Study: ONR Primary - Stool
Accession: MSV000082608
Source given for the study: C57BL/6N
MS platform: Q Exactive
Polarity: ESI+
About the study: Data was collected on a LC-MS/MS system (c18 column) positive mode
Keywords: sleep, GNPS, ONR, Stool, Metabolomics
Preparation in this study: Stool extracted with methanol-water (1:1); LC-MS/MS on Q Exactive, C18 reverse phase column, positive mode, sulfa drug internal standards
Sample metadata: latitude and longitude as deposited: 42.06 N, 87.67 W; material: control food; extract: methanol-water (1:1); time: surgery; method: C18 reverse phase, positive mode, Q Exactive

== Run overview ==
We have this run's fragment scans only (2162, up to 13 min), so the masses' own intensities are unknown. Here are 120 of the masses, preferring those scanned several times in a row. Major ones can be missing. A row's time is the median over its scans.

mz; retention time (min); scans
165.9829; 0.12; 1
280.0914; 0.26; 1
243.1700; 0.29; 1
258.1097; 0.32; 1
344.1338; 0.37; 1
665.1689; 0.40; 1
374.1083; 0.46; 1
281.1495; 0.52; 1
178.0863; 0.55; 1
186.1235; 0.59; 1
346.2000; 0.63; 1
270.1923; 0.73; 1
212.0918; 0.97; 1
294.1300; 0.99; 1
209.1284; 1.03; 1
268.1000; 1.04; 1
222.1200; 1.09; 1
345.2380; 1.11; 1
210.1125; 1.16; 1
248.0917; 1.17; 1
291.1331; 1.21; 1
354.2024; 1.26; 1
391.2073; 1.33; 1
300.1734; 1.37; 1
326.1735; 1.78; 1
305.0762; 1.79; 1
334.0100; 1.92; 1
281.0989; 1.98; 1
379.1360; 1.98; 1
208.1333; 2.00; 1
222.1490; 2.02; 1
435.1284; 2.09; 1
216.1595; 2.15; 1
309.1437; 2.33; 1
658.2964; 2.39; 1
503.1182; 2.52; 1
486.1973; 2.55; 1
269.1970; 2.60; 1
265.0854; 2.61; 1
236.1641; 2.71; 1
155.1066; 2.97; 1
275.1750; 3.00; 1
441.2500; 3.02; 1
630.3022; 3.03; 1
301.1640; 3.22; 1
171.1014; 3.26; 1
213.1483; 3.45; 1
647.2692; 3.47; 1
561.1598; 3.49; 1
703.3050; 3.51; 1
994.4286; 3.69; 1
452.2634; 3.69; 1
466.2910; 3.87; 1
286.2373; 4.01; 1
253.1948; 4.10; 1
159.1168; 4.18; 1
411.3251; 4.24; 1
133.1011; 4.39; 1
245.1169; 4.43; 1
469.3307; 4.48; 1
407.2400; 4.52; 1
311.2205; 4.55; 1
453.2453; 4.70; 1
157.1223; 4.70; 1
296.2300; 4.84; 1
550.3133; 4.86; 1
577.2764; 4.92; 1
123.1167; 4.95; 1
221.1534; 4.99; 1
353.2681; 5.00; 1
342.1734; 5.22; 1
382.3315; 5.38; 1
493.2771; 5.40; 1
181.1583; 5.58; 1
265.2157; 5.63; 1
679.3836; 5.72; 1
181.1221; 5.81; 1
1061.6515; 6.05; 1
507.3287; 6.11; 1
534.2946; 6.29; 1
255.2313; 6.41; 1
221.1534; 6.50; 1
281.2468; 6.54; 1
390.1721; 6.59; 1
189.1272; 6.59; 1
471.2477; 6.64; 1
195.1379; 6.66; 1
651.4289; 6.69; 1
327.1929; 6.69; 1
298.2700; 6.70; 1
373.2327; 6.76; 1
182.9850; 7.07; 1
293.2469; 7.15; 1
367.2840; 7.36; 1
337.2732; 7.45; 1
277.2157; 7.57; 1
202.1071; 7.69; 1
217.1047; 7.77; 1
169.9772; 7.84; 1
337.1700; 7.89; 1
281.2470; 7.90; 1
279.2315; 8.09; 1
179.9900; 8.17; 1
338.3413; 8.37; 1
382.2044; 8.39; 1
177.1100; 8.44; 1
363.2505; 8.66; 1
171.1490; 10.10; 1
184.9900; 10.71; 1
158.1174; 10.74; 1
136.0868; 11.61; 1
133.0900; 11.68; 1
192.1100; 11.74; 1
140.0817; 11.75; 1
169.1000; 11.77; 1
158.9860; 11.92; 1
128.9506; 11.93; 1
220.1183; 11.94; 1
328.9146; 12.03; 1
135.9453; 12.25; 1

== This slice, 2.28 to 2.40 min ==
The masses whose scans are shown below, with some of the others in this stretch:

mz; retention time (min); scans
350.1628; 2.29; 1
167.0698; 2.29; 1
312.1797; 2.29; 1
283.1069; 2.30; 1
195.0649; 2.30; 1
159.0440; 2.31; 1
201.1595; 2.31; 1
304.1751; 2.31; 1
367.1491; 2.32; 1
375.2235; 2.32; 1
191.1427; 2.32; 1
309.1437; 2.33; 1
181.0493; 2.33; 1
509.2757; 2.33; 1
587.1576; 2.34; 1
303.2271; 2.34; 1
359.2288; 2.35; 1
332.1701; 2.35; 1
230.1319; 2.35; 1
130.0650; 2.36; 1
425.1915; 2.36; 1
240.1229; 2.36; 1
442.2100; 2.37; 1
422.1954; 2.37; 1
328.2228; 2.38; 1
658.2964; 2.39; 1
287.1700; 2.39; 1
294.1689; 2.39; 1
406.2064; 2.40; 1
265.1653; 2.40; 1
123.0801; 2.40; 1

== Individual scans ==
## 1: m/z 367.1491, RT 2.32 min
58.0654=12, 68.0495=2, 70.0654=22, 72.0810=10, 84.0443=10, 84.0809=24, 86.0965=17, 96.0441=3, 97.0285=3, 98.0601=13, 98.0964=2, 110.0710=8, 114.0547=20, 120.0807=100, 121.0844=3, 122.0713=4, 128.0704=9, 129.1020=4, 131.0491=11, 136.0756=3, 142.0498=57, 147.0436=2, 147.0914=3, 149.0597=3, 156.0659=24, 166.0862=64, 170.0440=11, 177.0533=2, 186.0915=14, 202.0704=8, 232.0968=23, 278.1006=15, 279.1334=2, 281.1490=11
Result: C17H23N2O7+; most likely C17H22N2O7 as [M+H]+. No structure assigned. (p = 0.95).
Possible structures for C17H22N2O7 [M+H]+ (probability): COCC(=O)NC(CCC(=O)NC(Cc1ccccc1)C(=O)O)C(=O)O (in silico), p=13% | none of these, p=87%
Annotated peaks: 58.0654 = C3H8N+ | 70.0654 = C4H8N+ | 72.0810 = C4H10N+ | 84.0443 = C4H6NO+ | 84.0809 = C5H10N+ | 86.0965 = C5H12N+ | 98.0601 = C5H8NO+ | 114.0547 = C5H8NO2+ | 120.0807 = C8H10N+ | 128.0704 = C6H10NO2+ | 131.0491 = C9H7O+ | 142.0498 = C6H8NO3+ | 156.0659 = C7H10NO3+ | 166.0862 = C9H12NO2+ | 170.0440 = C7H8NO4+ | 186.0915 = C12H12NO+ | 202.0704 = C8H12NO5+ | 232.0968 = C13H14NO3+ | 281.1490 = C14H21N2O4+

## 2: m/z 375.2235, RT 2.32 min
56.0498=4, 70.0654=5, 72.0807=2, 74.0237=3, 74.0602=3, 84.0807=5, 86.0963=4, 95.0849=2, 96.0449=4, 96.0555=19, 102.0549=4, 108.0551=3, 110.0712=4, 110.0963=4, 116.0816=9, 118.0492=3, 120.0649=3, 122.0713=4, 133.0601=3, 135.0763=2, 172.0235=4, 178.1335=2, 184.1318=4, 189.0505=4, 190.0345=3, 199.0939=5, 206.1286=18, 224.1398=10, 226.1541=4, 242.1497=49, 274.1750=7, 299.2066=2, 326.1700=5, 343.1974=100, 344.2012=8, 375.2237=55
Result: Tentative composition C16H31N4O6+. (p = 0.76).
Possible structures for C16H30N4O6 [M+H]+ (probability): CCCC12N(COC)C(=O)N(COC)C1(C)N(COC)C(=O)N2COC, p=10% | none of these, p=90%
Annotated peaks: 56.0498 = C3H6N+ | 70.0654 = C4H8N+ | 84.0807 = C5H10N+ | 96.0555 = C4H6N3+ | 102.0549 = C4H8NO2+ | 110.0712 = C5H8N3+ | 116.0816 = C4H10N3O+ | 189.0505 = C6H9N2O5+ | 206.1286 = C11H16N3O+ | 224.1398 = C11H18N3O2+ | 242.1497 = C11H20N3O3+ | 274.1750 = C12H24N3O4+ | 326.1700 = C15H24N3O5+ | 343.1974 = C15H27N4O5+ | 375.2237 = precursor

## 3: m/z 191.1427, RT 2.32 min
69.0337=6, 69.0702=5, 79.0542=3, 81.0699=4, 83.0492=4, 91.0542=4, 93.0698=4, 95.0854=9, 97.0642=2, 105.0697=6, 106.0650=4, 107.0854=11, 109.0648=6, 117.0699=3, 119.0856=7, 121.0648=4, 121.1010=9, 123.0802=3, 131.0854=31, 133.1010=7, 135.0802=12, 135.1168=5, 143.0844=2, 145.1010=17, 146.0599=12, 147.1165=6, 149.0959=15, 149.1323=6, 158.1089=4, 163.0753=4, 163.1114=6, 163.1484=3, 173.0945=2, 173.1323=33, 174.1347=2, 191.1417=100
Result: The ion is C13H19O+. (p = 1.00).
Annotated peaks: 69.0337 = C4H5O+ | 69.0702 = C5H9+ | 79.0542 = C6H7+ | 81.0699 = C6H9+ | 83.0492 = C5H7O+ | 91.0542 = C7H7+ | 93.0698 = C7H9+ | 95.0854 = C7H11+ | 97.0642 = C6H9O+ | 105.0697 = C8H9+ | 107.0854 = C8H11+ | 109.0648 = C7H9O+ | 117.0699 = C9H9+ | 119.0856 = C9H11+ | 121.0648 = C8H9O+ | 121.1010 = C9H13+ | 123.0802 = C8H11O+ | 131.0854 = C10H11+ | 133.1010 = C10H13+ | 135.0802 = C9H11O+ | 135.1168 = C10H15+ | 145.1010 = C11H13+ | 147.1165 = C11H15+ | 149.0959 = C10H13O+ | 149.1323 = C11H17+ | 158.1089 = C12H14+• | 163.1114 = C11H15O+ | 163.1484 = C12H19+ | 173.1323 = C13H17+ | 191.1417 = precursor

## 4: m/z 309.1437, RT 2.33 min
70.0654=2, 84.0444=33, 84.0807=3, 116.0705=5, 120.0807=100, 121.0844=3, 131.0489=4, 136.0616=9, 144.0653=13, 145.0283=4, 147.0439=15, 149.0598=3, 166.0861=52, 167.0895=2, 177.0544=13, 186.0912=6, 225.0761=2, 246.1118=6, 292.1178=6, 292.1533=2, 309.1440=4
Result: C15H21N2O5+; most likely C15H20N2O5 as [M+H]+. No structure assigned. (p = 0.98).
Possible structures for C15H20N2O5 [M+H]+ (probability): COC(=O)C(N)CCC(=O)NC(Cc1ccccc1)C(=O)O (in silico), p=15% | none of these, p=85%
Annotated peaks: 84.0444 = C4H6NO+ | 116.0705 = C5H10NO2+ | 120.0807 = C8H10N+ | 131.0489 = C9H7O+ | 144.0653 = C6H10NO3+ | 145.0283 = C9H5O2+ | 147.0439 = C9H7O2+ | 166.0861 = C9H12NO2+ | 177.0544 = C10H9O3+ | 186.0912 = C12H12NO+ | 246.1118 = C14H16NO3+ | 292.1178 = C15H18NO5+ | 309.1440 = precursor

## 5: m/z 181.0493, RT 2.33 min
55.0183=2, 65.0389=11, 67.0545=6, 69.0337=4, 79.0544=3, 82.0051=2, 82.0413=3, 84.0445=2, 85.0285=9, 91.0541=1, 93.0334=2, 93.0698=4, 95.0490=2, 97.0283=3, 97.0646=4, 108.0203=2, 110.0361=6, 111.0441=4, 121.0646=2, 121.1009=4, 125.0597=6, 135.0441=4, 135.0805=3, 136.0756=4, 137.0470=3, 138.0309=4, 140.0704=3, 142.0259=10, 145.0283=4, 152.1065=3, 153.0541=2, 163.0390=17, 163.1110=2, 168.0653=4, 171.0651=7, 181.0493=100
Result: The ion is C9H9O4+. (p = 1.00).
Annotated peaks: 55.0183 = C3H3O+ | 65.0389 = C5H5+ | 67.0545 = C5H7+ | 69.0337 = C4H5O+ | 79.0544 = C6H7+ | 85.0285 = C4H5O2+ | 91.0541 = C7H7+ | 93.0334 = C6H5O+ | 93.0698 = C7H9+ | 95.0490 = C6H7O+ | 97.0283 = C5H5O2+ | 97.0646 = C6H9O+ | 108.0203 = C6H4O2+• | 110.0361 = C6H6O2+• | 111.0441 = C6H7O2+ | 125.0597 = C7H9O2+ | 135.0441 = C8H7O2+ | 138.0309 = C7H6O3+• | 142.0259 = C6H6O4+• | 145.0283 = C9H5O2+ | 153.0541 = C8H9O3+ | 163.0390 = C9H7O3+ | 181.0493 = precursor

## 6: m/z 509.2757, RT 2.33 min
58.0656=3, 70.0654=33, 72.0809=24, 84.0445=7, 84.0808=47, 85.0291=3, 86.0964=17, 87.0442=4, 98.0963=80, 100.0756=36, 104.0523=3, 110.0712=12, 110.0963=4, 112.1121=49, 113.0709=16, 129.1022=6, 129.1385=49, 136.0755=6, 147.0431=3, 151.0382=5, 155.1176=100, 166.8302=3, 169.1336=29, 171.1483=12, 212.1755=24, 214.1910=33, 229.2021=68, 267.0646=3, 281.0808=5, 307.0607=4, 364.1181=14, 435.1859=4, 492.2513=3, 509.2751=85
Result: Tentative formulas, best first: C28H37N4O5+, score 0.50. The first would be C28H36N4O5 as [M+H]+. Assuming C28H37N4O5+: assigned product ions: 364.1181 C21H18NO5+, 281.0808 C17H13O4+, 229.2021 C11H25N4O+, 214.1910 C11H24N3O+, 212.1755 C11H22N3O+, 171.1483 C9H19N2O+, 169.1336 C9H17N2O+, 155.1176 C8H15N2O+, 151.0382 C8H7O3+, 136.0755 C8H10NO+, 129.1385 C7H17N2+, 129.1022 C6H13N2O+, 113.0709 C5H9N2O+, 112.1121 C7H14N+, 110.0963 C7H12N+, 110.0712 C5H8N3+, 100.0756 C5H10NO+, 98.0963 C6H12N+, 86.0964 C5H12N+, 84.0808 C5H10N+, 84.0445 C4H6NO+, 72.0809 C4H10N+, 70.0654 C4H8N+.

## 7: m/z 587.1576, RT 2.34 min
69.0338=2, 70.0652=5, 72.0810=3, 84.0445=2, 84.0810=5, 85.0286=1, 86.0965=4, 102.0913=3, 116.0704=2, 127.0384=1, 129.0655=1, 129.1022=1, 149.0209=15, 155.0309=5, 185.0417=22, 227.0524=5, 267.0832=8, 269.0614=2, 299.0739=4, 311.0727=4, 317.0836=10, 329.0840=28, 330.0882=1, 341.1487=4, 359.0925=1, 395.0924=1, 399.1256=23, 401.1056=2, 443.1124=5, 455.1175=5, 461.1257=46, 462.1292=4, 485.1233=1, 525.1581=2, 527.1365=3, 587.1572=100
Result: Neutral losses: C5H8O4 to 455.1175. Small ions: 102.0913 C5H12NO+, 86.0965 C5H12N+, 84.0810 C5H10N+, 72.0810 C4H10N+, 70.0652 C4H8N+.

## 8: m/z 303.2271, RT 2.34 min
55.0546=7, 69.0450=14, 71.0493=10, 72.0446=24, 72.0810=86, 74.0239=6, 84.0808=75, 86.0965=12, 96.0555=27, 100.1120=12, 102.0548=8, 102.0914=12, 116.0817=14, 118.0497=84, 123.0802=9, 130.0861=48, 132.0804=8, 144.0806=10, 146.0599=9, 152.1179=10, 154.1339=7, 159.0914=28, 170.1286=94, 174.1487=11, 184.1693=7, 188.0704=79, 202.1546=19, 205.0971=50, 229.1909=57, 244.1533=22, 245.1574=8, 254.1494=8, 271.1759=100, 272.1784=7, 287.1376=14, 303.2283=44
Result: C15H31N2O4+; most likely C15H30N2O4 as [M+H]+. No structure assigned. This scan alone may not settle the call. (p = 0.74).
Annotated peaks: 55.0546 = C4H7+ | 69.0450 = C3H5N2+ | 71.0493 = C4H7O+ | 72.0446 = C3H6NO+ | 72.0810 = C4H10N+ | 74.0239 = C2H4NO2+ | 84.0808 = C5H10N+ | 86.0965 = C5H12N+ | 100.1120 = C6H14N+ | 102.0548 = C4H8NO2+ | 102.0914 = C5H12NO+ | 118.0497 = C4H8NO3+ | 123.0802 = C8H11O+ | 130.0861 = C6H12NO2+ | 132.0804 = C9H10N+ | 144.0806 = C10H10N+ | 146.0599 = C9H8NO+ | 159.0914 = C10H11N2+ | 174.1487 = C9H20NO2+ | 184.1693 = C11H22NO+ | 229.1909 = C12H25N2O2+ | 244.1533 = C12H22NO4+ | 303.2283 = precursor

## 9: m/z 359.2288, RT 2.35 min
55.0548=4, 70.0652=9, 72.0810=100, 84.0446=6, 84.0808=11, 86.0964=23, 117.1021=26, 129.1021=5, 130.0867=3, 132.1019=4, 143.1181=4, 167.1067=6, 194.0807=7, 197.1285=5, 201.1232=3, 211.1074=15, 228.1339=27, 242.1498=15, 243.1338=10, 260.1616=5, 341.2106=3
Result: Tentatively Val-Gln-Ile, CCC(C)C(NC(=O)C(CCC(N)=O)NC(=O)C(N)C(C)C)C(=O)O or a related isomer (C16H30N4O5, [M+H]+). (p = 0.51).
Possible structures for C16H30N4O5 [M+H]+ (probability): Val-Gln-Ile, CCC(C)C(NC(=O)C(CCC(N)=O)NC(=O)C(N)C(C)C)C(=O)O, p=15% | Val-Gln-Leu, CC(C)CC(NC(=O)C(CCC(N)=O)NC(=O)C(N)C(C)C)C(=O)O, p=13% | none of these, p=72%
Annotated peaks: 55.0548 = C4H7+ | 70.0652 = C4H8N+ | 72.0810 = C4H10N+ | 84.0446 = C4H6NO+ | 84.0808 = C5H10N+ | 86.0964 = C5H12N+ | 117.1021 = C5H13N2O+ | 129.1021 = C6H13N2O+ | 132.1019 = C6H14NO2+ | 143.1181 = C7H15N2O+ | 167.1067 = C10H15O2+ | 194.0807 = C10H12NO3+ | 197.1285 = C10H17N2O2+ | 211.1074 = C10H15N2O3+ | 228.1339 = C10H18N3O3+ | 242.1498 = C11H20N3O3+ | 243.1338 = C11H19N2O4+

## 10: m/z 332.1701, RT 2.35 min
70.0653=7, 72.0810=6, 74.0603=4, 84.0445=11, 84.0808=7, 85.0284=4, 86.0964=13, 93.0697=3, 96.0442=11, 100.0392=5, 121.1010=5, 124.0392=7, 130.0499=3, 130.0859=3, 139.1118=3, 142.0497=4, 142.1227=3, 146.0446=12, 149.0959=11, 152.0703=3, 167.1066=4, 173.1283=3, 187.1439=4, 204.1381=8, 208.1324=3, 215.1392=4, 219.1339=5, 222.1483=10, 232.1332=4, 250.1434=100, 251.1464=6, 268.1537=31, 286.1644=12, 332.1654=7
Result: The ion is C15H26NO7+. (p = 0.98).
Annotated peaks: 70.0653 = C4H8N+ | 72.0810 = C4H10N+ | 74.0603 = C3H8NO+ | 84.0445 = C4H6NO+ | 84.0808 = C5H10N+ | 86.0964 = C5H12N+ | 96.0442 = C5H6NO+ | 100.0392 = C4H6NO2+ | 121.1010 = C9H13+ | 124.0392 = C6H6NO2+ | 142.0497 = C6H8NO3+ | 146.0446 = C5H8NO4+ | 149.0959 = C10H13O+ | 204.1381 = C13H18NO+ | 222.1483 = C13H20NO2+ | 232.1332 = C14H18NO2+ | 250.1434 = C14H20NO3+ | 268.1537 = C14H22NO4+ | 286.1644 = C14H24NO5+

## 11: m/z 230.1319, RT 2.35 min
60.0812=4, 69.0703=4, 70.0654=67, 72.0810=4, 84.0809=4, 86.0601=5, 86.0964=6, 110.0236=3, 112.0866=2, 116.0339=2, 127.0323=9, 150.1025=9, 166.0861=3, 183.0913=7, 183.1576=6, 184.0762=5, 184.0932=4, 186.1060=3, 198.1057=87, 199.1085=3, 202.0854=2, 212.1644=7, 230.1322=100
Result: Neutral losses: CH4O to 198.1057. Small ions: 86.0964 C5H12N+, 86.0601 C4H8NO+, 70.0654 C4H8N+. Often a marker: 70.0654 (proline immonium); isomers are possible. Tentative formulas, best first: C10H20N3OS+, score 0.16.

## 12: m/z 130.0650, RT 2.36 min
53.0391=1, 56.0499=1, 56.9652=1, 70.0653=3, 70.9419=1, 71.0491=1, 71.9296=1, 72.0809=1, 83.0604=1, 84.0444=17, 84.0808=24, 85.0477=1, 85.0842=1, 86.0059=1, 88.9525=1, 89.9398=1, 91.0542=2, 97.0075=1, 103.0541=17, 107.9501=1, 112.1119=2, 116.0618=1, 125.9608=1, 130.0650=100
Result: Tentative composition C9H8N+.

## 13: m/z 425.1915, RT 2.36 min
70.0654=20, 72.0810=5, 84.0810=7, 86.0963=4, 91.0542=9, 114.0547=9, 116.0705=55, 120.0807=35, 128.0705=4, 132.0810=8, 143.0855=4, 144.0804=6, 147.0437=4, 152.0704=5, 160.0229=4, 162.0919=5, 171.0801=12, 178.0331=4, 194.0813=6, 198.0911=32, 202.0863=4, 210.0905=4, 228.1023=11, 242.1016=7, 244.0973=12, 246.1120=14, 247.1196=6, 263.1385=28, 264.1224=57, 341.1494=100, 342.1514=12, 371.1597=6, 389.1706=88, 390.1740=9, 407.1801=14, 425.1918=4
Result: C20H29N2O8+; most likely C20H28N2O8 as [M+H]+. No structure assigned. (p = 0.95).
Possible structures for C20H28N2O8 [M+H]+ (probability): O=C(CNC(Cc1ccccc1)C(=O)N1CCCC1C(=O)O)C(O)C(O)C(O)CO (in silico), p=13% | O=C(O)C1CCCN1C(=O)C(Cc1ccccc1)NCC1(O)OC(CO)C(O)C1O (in silico), p=4% | none of these, p=83%
Annotated peaks: 70.0654 = C4H8N+ | 72.0810 = C4H10N+ | 84.0810 = C5H10N+ | 91.0542 = C7H7+ | 114.0547 = C5H8NO2+ | 116.0705 = C5H10NO2+ | 120.0807 = C8H10N+ | 128.0705 = C6H10NO2+ | 132.0810 = C9H10N+ | 143.0855 = C11H11+ | 144.0804 = C10H10N+ | 147.0437 = C9H7O2+ | 152.0704 = C8H10NO2+ | 162.0919 = C10H12NO+ | 171.0801 = C12H11O+ | 194.0813 = C10H12NO3+ | 198.0911 = C13H12NO+ | 228.1023 = C14H14NO2+ | 242.1016 = C11H16NO5+ | 244.0973 = C14H14NO3+ | 246.1120 = C14H16NO3+ | 263.1385 = C14H19N2O3+ | 264.1224 = C14H18NO4+ | 341.1494 = C19H21N2O4+ | 371.1597 = C20H23N2O5+ | 389.1706 = C20H25N2O6+ | 407.1801 = C20H27N2O7+ | 425.1918 = precursor

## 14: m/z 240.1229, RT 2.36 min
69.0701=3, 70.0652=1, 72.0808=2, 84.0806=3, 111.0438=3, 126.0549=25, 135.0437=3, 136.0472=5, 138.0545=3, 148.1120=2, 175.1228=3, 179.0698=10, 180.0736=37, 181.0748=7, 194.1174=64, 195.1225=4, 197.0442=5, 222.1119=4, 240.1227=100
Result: C12H18NO4+; most likely C12H17NO4 as [M+H]+. No structure assigned. (p = 0.96).
Annotated peaks: 69.0701 = C5H9+ | 84.0806 = C5H10N+ | 111.0438 = C6H7O2+ | 126.0549 = C6H8NO2+ | 135.0437 = C8H7O2+ | 138.0545 = C7H8NO2+ | 179.0698 = C10H11O3+ | 194.1174 = C11H16NO2+ | 222.1119 = C12H16NO3+ | 240.1227 = precursor

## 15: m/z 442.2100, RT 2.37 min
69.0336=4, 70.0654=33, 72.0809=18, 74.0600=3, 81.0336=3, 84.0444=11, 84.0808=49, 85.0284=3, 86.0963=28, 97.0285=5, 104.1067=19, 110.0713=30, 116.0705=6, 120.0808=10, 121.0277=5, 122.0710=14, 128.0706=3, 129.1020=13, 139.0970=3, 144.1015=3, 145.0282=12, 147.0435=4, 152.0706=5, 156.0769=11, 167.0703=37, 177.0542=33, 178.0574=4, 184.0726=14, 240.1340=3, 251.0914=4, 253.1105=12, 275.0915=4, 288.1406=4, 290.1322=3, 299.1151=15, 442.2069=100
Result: Small ions: 156.0769 C6H10N3O2+, 152.0706 C8H10NO2+, 129.1020 C6H13N2O+, 128.0706 C6H10NO2+, 122.0710 C6H8N3+, 120.0808 C8H10N+, 116.0705 C5H10NO2+, 110.0713 C5H8N3+, 104.1067 C5H14NO+, 97.0285 C5H5O2+, 86.0963 C5H12N+, 85.0284 C4H5O2+, 84.0808 C5H10N+, 84.0444 C4H6NO+, 81.0336 C5H5O+, 74.0600 C3H8NO+, 72.0809 C4H10N+, 70.0654 C4H8N+, 69.0336 C4H5O+. Often a marker: 120.0808 (phenylalanine immonium), 110.0713 (histidine immonium), 104.1067 (choline); isomers are possible. Tentative formulas, best first: C21H33ClN3O5+, score 0.10.

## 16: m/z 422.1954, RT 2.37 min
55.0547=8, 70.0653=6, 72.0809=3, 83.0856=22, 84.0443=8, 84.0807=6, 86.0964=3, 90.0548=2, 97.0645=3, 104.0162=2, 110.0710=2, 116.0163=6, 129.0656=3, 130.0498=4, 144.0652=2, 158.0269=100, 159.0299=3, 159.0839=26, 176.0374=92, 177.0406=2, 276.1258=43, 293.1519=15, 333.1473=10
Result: C17H32N3O7S+; most likely C17H31N3O7S as [M+H]+. No structure assigned. (p = 0.73).
Annotated peaks: 55.0547 = C4H7+ | 70.0653 = C4H8N+ | 83.0856 = C6H11+ | 84.0443 = C4H6NO+ | 84.0807 = C5H10N+ | 116.0163 = C4H6NOS+ | 158.0269 = C6H8NO2S+ | 159.0839 = C8H15OS+ | 176.0374 = C6H10NO3S+ | 276.1258 = C12H22NO4S+ | 293.1519 = C12H25N2O4S+ | 333.1473 = C14H25N2O5S+

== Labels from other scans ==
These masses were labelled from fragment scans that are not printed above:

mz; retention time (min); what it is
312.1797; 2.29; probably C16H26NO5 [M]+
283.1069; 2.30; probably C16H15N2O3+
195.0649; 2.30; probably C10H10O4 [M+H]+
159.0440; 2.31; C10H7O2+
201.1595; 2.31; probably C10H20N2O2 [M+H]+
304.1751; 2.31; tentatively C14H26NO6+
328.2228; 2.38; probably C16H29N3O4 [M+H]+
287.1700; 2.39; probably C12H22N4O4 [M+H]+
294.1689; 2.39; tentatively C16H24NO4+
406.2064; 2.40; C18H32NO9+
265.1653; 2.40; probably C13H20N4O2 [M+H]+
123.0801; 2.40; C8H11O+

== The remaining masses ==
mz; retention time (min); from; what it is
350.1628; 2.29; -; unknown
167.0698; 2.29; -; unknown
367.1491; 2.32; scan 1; probably C17H22N2O7 [M+H]+
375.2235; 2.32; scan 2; tentatively C16H31N4O6+
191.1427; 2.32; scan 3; C13H19O+
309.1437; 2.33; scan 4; probably C15H20N2O5 [M+H]+
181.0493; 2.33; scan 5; C9H9O4+
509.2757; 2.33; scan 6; unknown
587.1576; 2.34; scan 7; unknown
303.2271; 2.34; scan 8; probably C15H30N2O4 [M+H]+
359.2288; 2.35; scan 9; tentatively Val-Gln-Ile or an isomer, C16H30N4O5 [M+H]+
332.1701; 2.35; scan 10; C15H26NO7+
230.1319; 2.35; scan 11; unknown
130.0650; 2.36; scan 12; tentatively C9H8N+
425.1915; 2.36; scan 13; probably C20H28N2O8 [M+H]+
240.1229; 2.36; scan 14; probably C12H17NO4 [M+H]+
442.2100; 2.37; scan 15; unknown
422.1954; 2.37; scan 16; probably C17H31N3O7S [M+H]+
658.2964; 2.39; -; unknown